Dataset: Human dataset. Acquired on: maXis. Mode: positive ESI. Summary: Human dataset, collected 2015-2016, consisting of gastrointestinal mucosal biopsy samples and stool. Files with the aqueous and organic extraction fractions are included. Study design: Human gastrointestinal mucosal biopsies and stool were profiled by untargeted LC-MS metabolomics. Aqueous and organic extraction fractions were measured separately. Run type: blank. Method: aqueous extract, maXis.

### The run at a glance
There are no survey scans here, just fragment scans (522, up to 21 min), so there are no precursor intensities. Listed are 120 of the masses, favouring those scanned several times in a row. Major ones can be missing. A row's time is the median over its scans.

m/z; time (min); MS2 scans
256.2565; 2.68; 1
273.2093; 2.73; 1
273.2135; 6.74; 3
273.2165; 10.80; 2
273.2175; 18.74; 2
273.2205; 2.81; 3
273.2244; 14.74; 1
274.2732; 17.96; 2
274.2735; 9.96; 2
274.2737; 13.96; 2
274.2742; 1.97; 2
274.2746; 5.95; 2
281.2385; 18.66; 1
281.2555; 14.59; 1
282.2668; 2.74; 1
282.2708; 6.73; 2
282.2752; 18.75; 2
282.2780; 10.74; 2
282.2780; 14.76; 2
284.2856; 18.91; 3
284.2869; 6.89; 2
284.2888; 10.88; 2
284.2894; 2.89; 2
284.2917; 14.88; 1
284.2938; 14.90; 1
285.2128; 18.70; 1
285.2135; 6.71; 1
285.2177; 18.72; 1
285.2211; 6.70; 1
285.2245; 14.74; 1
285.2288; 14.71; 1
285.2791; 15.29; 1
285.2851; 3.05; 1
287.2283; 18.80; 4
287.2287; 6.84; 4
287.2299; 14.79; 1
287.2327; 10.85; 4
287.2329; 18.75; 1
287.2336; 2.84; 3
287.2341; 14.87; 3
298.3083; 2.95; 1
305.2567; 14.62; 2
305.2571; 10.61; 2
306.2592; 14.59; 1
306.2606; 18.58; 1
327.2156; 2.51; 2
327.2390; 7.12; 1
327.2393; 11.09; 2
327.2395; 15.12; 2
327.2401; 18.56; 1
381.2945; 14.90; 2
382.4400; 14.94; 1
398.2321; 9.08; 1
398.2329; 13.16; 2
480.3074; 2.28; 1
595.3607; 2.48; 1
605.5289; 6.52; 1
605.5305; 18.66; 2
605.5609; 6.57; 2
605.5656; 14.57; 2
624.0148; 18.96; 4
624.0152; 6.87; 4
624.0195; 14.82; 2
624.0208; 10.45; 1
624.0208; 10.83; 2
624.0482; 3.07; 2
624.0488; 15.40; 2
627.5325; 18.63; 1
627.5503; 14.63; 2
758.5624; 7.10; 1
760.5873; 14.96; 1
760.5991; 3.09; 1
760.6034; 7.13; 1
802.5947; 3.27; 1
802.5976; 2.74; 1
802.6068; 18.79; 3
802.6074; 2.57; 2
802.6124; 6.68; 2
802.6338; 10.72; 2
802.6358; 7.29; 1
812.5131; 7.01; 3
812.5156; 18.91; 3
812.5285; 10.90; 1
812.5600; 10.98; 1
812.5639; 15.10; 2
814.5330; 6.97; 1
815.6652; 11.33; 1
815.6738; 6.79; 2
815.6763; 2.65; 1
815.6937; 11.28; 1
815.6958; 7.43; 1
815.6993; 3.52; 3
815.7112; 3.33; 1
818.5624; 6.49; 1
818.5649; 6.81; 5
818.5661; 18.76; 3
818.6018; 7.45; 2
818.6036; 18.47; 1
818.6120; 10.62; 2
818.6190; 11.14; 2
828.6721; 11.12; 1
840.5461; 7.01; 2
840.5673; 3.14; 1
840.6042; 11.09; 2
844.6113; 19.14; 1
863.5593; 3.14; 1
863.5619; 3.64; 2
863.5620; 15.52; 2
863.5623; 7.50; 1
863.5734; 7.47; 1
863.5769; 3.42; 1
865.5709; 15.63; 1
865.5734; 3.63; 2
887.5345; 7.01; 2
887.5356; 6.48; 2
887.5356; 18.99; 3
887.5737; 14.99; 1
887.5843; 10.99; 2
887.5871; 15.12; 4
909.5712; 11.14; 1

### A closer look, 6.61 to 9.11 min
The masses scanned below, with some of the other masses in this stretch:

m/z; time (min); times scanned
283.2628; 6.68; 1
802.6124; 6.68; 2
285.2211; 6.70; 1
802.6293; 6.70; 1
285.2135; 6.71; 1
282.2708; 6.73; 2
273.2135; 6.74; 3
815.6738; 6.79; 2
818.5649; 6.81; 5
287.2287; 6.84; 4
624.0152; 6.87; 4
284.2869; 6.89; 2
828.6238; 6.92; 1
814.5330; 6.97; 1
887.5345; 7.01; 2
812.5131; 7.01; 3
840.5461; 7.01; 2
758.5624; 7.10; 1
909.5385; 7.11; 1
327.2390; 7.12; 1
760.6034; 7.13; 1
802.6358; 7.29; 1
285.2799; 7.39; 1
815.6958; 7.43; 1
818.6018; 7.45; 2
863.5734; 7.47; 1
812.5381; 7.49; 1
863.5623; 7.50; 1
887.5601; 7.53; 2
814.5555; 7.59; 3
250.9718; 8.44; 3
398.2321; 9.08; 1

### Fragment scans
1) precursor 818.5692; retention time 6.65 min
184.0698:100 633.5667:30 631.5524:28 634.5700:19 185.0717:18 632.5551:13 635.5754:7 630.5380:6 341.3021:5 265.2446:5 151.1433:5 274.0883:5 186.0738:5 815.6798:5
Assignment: Ion formula probably C47H81NO8P+. A better scan would help confirm this.

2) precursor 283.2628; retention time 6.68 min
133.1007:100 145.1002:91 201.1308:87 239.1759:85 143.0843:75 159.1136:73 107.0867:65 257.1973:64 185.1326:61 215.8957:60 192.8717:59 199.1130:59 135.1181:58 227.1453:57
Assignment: Ion formula probably C18H35O2+. Some main peaks are unassigned, so the spectrum may be mixed.

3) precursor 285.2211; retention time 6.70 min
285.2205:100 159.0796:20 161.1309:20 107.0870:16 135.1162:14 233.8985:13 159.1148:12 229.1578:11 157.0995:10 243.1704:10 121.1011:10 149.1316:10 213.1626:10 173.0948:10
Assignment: Ion formula probably C20H29O+.
Peak assignments: 121.1011 C9H13+ loss of C11H16O; 135.1162 C10H15+ loss of C10H14O; 149.1316 C11H17+ loss of C9H12O; 157.0995 C12H13+ loss of C8H16O; 159.0796 C11H11O+ loss of C9H18; 161.1309 C12H17+ loss of C8H12O; 173.0948 C12H13O+ loss of C8H16; 213.1626 C16H21+ loss of C4H8O; 229.1578 C16H21O+ loss of C4H8; 285.2205 C20H29O+ (precursor)

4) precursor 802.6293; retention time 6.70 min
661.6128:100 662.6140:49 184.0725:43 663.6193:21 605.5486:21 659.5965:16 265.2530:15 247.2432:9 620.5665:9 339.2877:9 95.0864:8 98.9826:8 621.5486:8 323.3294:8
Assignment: Ion formula probably C45H89NO8P+. Class: Glycerophospholipids.
Peak assignments: 95.0864 C7H11+; 98.9826 H4O4P+; 184.0725 C5H15NO4P+; 247.2432 C18H31+; 265.2530 C18H33O+; 323.3294 C22H43O+; 339.2877 C21H39O3+; 605.5486 C39H73O4+ loss of C6H16NO4P; 659.5965 C43H79O4+; 661.6128 C43H81O4+ loss of C2H8NO4P

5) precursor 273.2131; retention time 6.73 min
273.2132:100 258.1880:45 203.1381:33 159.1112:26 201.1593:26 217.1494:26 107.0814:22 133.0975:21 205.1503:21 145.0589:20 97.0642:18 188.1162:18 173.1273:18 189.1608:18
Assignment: Losses from the precursor: C4H8 to 217.1494, C5H8 to 205.1503.

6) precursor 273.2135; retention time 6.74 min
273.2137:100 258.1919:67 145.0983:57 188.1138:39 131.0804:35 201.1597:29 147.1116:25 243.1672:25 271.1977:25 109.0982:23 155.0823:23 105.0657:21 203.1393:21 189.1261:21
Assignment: No confident match or formula.

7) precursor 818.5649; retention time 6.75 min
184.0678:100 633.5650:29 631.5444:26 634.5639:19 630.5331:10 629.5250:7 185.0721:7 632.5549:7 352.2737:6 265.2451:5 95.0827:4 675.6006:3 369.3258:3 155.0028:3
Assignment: Ion formula probably C47H81NO8P+. Some main peaks are unassigned, so the spectrum may be mixed.

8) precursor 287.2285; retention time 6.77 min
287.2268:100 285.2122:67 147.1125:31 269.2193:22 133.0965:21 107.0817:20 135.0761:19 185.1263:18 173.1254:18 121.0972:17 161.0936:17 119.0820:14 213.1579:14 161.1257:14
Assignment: Losses from the precursor: H2O to 269.2193.

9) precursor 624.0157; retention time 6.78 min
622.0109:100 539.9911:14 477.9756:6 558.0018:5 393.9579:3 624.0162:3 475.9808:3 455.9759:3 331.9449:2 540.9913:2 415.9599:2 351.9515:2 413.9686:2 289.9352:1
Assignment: Reads as inorganic or metal-containing ion.

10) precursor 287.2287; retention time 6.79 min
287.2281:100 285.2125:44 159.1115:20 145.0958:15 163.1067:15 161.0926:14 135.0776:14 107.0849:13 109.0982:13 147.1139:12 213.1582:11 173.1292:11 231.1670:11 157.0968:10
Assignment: Losses from the precursor: C4H8 to 231.1670.

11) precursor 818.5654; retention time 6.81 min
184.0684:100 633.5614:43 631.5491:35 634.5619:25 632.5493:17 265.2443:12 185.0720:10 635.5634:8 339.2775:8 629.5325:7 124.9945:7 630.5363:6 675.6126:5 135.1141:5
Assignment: Ion formula probably C47H81NO8P+. A better scan would help confirm this.

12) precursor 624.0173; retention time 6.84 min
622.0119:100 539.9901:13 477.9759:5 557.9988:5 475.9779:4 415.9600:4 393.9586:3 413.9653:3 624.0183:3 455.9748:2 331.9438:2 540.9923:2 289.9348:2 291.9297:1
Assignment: Reads as inorganic or metal-containing ion.

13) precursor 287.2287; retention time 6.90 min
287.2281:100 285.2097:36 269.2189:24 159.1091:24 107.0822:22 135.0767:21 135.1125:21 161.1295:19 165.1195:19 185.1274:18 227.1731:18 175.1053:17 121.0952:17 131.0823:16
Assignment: Losses from the precursor: H2O to 269.2189.

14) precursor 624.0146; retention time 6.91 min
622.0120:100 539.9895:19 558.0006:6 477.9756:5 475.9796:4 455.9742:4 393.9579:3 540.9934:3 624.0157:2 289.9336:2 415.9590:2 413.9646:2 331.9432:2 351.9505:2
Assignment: Reads as inorganic or metal-containing ion.

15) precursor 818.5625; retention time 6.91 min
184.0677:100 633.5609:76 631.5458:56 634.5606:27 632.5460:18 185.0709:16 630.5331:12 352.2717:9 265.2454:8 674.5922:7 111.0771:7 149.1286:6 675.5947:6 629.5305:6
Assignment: Ion formula probably C47H81NO8P+. A better scan would help confirm this.

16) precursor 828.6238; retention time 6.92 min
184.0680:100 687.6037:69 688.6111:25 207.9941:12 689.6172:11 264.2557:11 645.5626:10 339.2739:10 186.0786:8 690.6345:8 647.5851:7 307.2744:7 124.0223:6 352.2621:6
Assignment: Losses from the precursor: C2H8NO4P to 687.6037.

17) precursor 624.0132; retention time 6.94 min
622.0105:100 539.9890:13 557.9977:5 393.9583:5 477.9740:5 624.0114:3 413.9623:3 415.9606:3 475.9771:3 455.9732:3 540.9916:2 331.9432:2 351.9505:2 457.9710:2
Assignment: Reads as inorganic or metal-containing ion.

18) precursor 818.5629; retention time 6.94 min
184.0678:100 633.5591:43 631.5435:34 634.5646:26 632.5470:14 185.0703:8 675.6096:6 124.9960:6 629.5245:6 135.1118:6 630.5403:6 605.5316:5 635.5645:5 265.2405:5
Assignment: Ion formula probably C47H81NO8P+. A better scan would help confirm this.

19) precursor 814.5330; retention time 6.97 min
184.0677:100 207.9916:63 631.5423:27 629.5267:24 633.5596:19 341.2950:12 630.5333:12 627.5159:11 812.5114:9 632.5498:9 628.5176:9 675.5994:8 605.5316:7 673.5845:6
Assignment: Ion formula probably C47H77NO8P+. Class: Glycerophospholipids.
Peak assignments: 631.5423 C44H71O2+ loss of C3H6NO6P; 633.5596 C44H73O2+ loss of C3H4NO6P

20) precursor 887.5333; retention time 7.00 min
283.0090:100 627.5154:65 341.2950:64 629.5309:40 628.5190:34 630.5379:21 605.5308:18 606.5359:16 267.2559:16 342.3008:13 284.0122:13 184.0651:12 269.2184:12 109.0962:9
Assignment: Unassigned.

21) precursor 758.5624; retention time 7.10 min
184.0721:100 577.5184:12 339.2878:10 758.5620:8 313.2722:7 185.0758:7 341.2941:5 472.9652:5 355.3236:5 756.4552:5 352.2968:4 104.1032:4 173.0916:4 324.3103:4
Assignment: Probably PC 34:2, C42H80NO8P, as [M+H]+.
Peak assignments: 184.0721 C5H15NO4P+; 313.2722 C19H37O3+; 339.2878 C21H39O3+; 577.5184 C37H69O4+ loss of C5H12NO4P; 758.5620 C42H81NO8P+ (precursor)

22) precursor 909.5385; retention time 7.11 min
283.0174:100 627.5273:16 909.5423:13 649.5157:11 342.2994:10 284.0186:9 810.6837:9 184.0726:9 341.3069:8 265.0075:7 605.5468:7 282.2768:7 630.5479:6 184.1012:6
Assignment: Unassigned.

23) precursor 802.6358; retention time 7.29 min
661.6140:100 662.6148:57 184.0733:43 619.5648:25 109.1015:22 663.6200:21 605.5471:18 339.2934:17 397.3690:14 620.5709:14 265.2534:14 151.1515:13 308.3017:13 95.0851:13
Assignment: Losses from the precursor: C2H8NO4P to 661.6140. Low-mass fragments fit 109.1015 C8H13+, 95.0851 C7H11+.

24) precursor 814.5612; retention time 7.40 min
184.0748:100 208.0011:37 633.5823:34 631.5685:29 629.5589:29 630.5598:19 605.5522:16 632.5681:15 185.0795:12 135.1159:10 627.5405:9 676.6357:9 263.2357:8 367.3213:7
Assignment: Ion formula probably C44H81NO10P+. A better scan would help confirm this.
Peak assignments: 135.1159 C10H15+; 184.0748 C12H10NO+; 263.2357 C18H31O+; 367.3213 C23H43O3+; 629.5589 C38H78O4P+ loss of C6H3NO6; 631.5685 C41H75O4+ loss of C3H6NO6P; 633.5823 C41H77O4+ loss of C3H4NO6P

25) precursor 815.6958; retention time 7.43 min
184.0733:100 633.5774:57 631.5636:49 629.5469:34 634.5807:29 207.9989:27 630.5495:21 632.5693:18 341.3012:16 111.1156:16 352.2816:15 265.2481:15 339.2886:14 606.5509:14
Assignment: SM 42:1;O2, C47H95N2O6P, [M+H]+; sphingomyelin by its class-specific fragments.
Peak assignments: 111.1156 C8H15+; 184.0733 C5H15NO4P+; 207.9989 C5H7NO6P+; 341.3012 C21H41O3+; 352.2816 C21H38NO3+

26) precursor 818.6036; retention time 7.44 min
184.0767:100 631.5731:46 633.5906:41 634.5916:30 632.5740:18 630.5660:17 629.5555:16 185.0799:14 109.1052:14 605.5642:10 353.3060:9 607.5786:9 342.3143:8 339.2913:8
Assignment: A weak lead: PC O-40:7, C48H84NO7P, [M+H]+.
Peak assignments: 184.0767 C12H10NO+; 342.3143 C24H40N+; 353.3060 C22H41O3+; 607.5786 C43H75O+

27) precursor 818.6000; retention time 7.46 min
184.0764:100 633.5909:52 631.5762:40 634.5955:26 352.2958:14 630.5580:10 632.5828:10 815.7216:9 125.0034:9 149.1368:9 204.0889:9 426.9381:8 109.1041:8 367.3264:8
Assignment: No annotation.

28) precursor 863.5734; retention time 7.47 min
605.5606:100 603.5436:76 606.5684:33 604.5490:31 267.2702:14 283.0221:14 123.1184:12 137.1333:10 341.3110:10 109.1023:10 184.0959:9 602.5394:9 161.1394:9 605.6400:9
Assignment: Low-mass fragments fit 161.1394 C6H17N4O+, 137.1333 C10H17+.

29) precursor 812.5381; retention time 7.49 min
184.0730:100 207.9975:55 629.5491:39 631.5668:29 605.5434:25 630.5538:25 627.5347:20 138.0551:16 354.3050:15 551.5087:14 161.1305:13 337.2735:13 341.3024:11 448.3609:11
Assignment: Likely formula C44H78NO10P ([M+H]+, ion C44H79NO10P+). Class: Glycerophospholipids. A better scan would help confirm this.
Peak assignments: 138.0551 C7H8NO2+; 184.0730 C5H15NO4P+; 337.2735 C21H37O3+; 341.3024 C21H41O3+; 448.3609 C24H50NO6+; 627.5347 C41H71O4+ loss of C3H8NO6P; 629.5491 C41H73O4+ loss of C3H6NO6P; 631.5668 C41H75O4+ loss of C3H4NO6P

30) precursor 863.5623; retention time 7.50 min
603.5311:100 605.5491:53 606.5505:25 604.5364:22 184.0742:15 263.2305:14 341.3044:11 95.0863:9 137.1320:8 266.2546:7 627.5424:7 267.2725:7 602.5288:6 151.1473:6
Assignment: Probably PI 36:2, C45H83O13P, as [M+H]+.
Peak assignments: 95.0863 C7H11+; 137.1320 C10H17+; 151.1473 C11H19+; 341.3044 C21H41O3+; 603.5311 C39H71O4+; 605.5491 C39H73O4+; 627.5424 C38H76O4P+

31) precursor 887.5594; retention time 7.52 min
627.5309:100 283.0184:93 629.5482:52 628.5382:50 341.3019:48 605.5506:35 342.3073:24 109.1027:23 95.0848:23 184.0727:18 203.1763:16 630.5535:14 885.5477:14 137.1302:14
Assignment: Ion formula probably C47H84O13P+. A better scan would help confirm this.
Peak assignments: 95.0848 C7H11+; 283.0184 C8H12O9P+; 341.3019 C21H41O3+; 605.5506 C39H73O4+; 627.5309 C41H71O4+; 629.5482 C41H73O4+

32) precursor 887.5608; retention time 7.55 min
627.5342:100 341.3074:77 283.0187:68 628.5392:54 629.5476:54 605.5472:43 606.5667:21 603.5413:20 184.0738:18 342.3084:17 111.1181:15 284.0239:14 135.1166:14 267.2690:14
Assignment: Likely formula C47H83O13P ([M+H]+, ion C47H84O13P+).
Peak assignments: 135.1166 C10H15+; 267.2690 C18H35O+; 283.0187 C8H12O9P+; 603.5413 C36H76O4P+; 605.5472 C39H73O4+; 627.5342 C41H71O4+; 629.5476 C41H73O4+

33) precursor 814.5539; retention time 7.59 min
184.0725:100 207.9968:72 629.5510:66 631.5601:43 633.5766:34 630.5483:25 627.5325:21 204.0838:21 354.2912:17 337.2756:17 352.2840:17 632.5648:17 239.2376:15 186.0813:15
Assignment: Level 3: PS 38:3 | C44H80NO10P | [M+H]+. Only the total of carbons and double bonds is known.
Peak assignments: 239.2376 C16H31O+; 352.2840 C21H38NO3+; 627.5325 C41H71O4+ loss of C3H10NO6P; 629.5510 C41H73O4+ loss of C3H8NO6P

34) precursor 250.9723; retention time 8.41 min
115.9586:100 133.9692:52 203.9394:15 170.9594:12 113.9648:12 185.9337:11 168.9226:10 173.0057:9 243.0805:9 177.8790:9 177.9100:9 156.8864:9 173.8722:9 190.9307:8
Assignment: Unassigned.

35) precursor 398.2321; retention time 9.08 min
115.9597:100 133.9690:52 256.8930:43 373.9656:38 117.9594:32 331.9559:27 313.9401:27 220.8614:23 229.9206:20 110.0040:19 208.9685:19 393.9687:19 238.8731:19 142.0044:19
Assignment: Ion formula probably C24H32NO4+. Some main peaks are unassigned, so the spectrum may be mixed.

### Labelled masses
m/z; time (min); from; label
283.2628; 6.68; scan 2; tentatively C18H35O2+ (the spectrum may be mixed)
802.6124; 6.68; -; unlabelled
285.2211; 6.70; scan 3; tentatively C20H29O+
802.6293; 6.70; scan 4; tentatively C45H89NO8P+
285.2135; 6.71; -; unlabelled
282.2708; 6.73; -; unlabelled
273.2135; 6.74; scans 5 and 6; unlabelled
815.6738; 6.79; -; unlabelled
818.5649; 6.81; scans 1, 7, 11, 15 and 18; tentatively C47H81NO8P+
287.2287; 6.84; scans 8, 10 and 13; unlabelled
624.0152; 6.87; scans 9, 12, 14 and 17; probably an inorganic or metal-containing ion
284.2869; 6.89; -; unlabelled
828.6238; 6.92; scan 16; unlabelled
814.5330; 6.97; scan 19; tentatively C47H77NO8P+
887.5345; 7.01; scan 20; unlabelled
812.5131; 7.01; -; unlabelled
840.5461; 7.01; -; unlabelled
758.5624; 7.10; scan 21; likely PC 34:2, C42H80NO8P [M+H]+
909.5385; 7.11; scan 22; unlabelled
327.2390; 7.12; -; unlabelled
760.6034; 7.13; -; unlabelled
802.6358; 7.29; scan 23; unlabelled
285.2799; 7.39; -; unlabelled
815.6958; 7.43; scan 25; SM 42:1;O2, C47H95N2O6P [M+H]+
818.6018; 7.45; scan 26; tentatively PC O-40:7, C48H84NO7P [M+H]+
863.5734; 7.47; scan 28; unlabelled
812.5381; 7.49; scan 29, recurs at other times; probably C44H78NO10P [M+H]+ (perhaps background, or a peak's tail)
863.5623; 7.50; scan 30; likely PI 36:2, C45H83O13P [M+H]+
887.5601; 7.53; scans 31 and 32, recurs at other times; probably C47H83O13P [M+H]+ (perhaps background, or a peak's tail)
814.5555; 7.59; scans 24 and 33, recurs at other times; PS 38:3, C44H80NO10P [M+H]+ (perhaps background, or a peak's tail)
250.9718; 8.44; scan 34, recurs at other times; unlabelled (perhaps background, or a peak's tail)
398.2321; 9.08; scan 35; tentatively C24H32NO4+ (the spectrum may be mixed)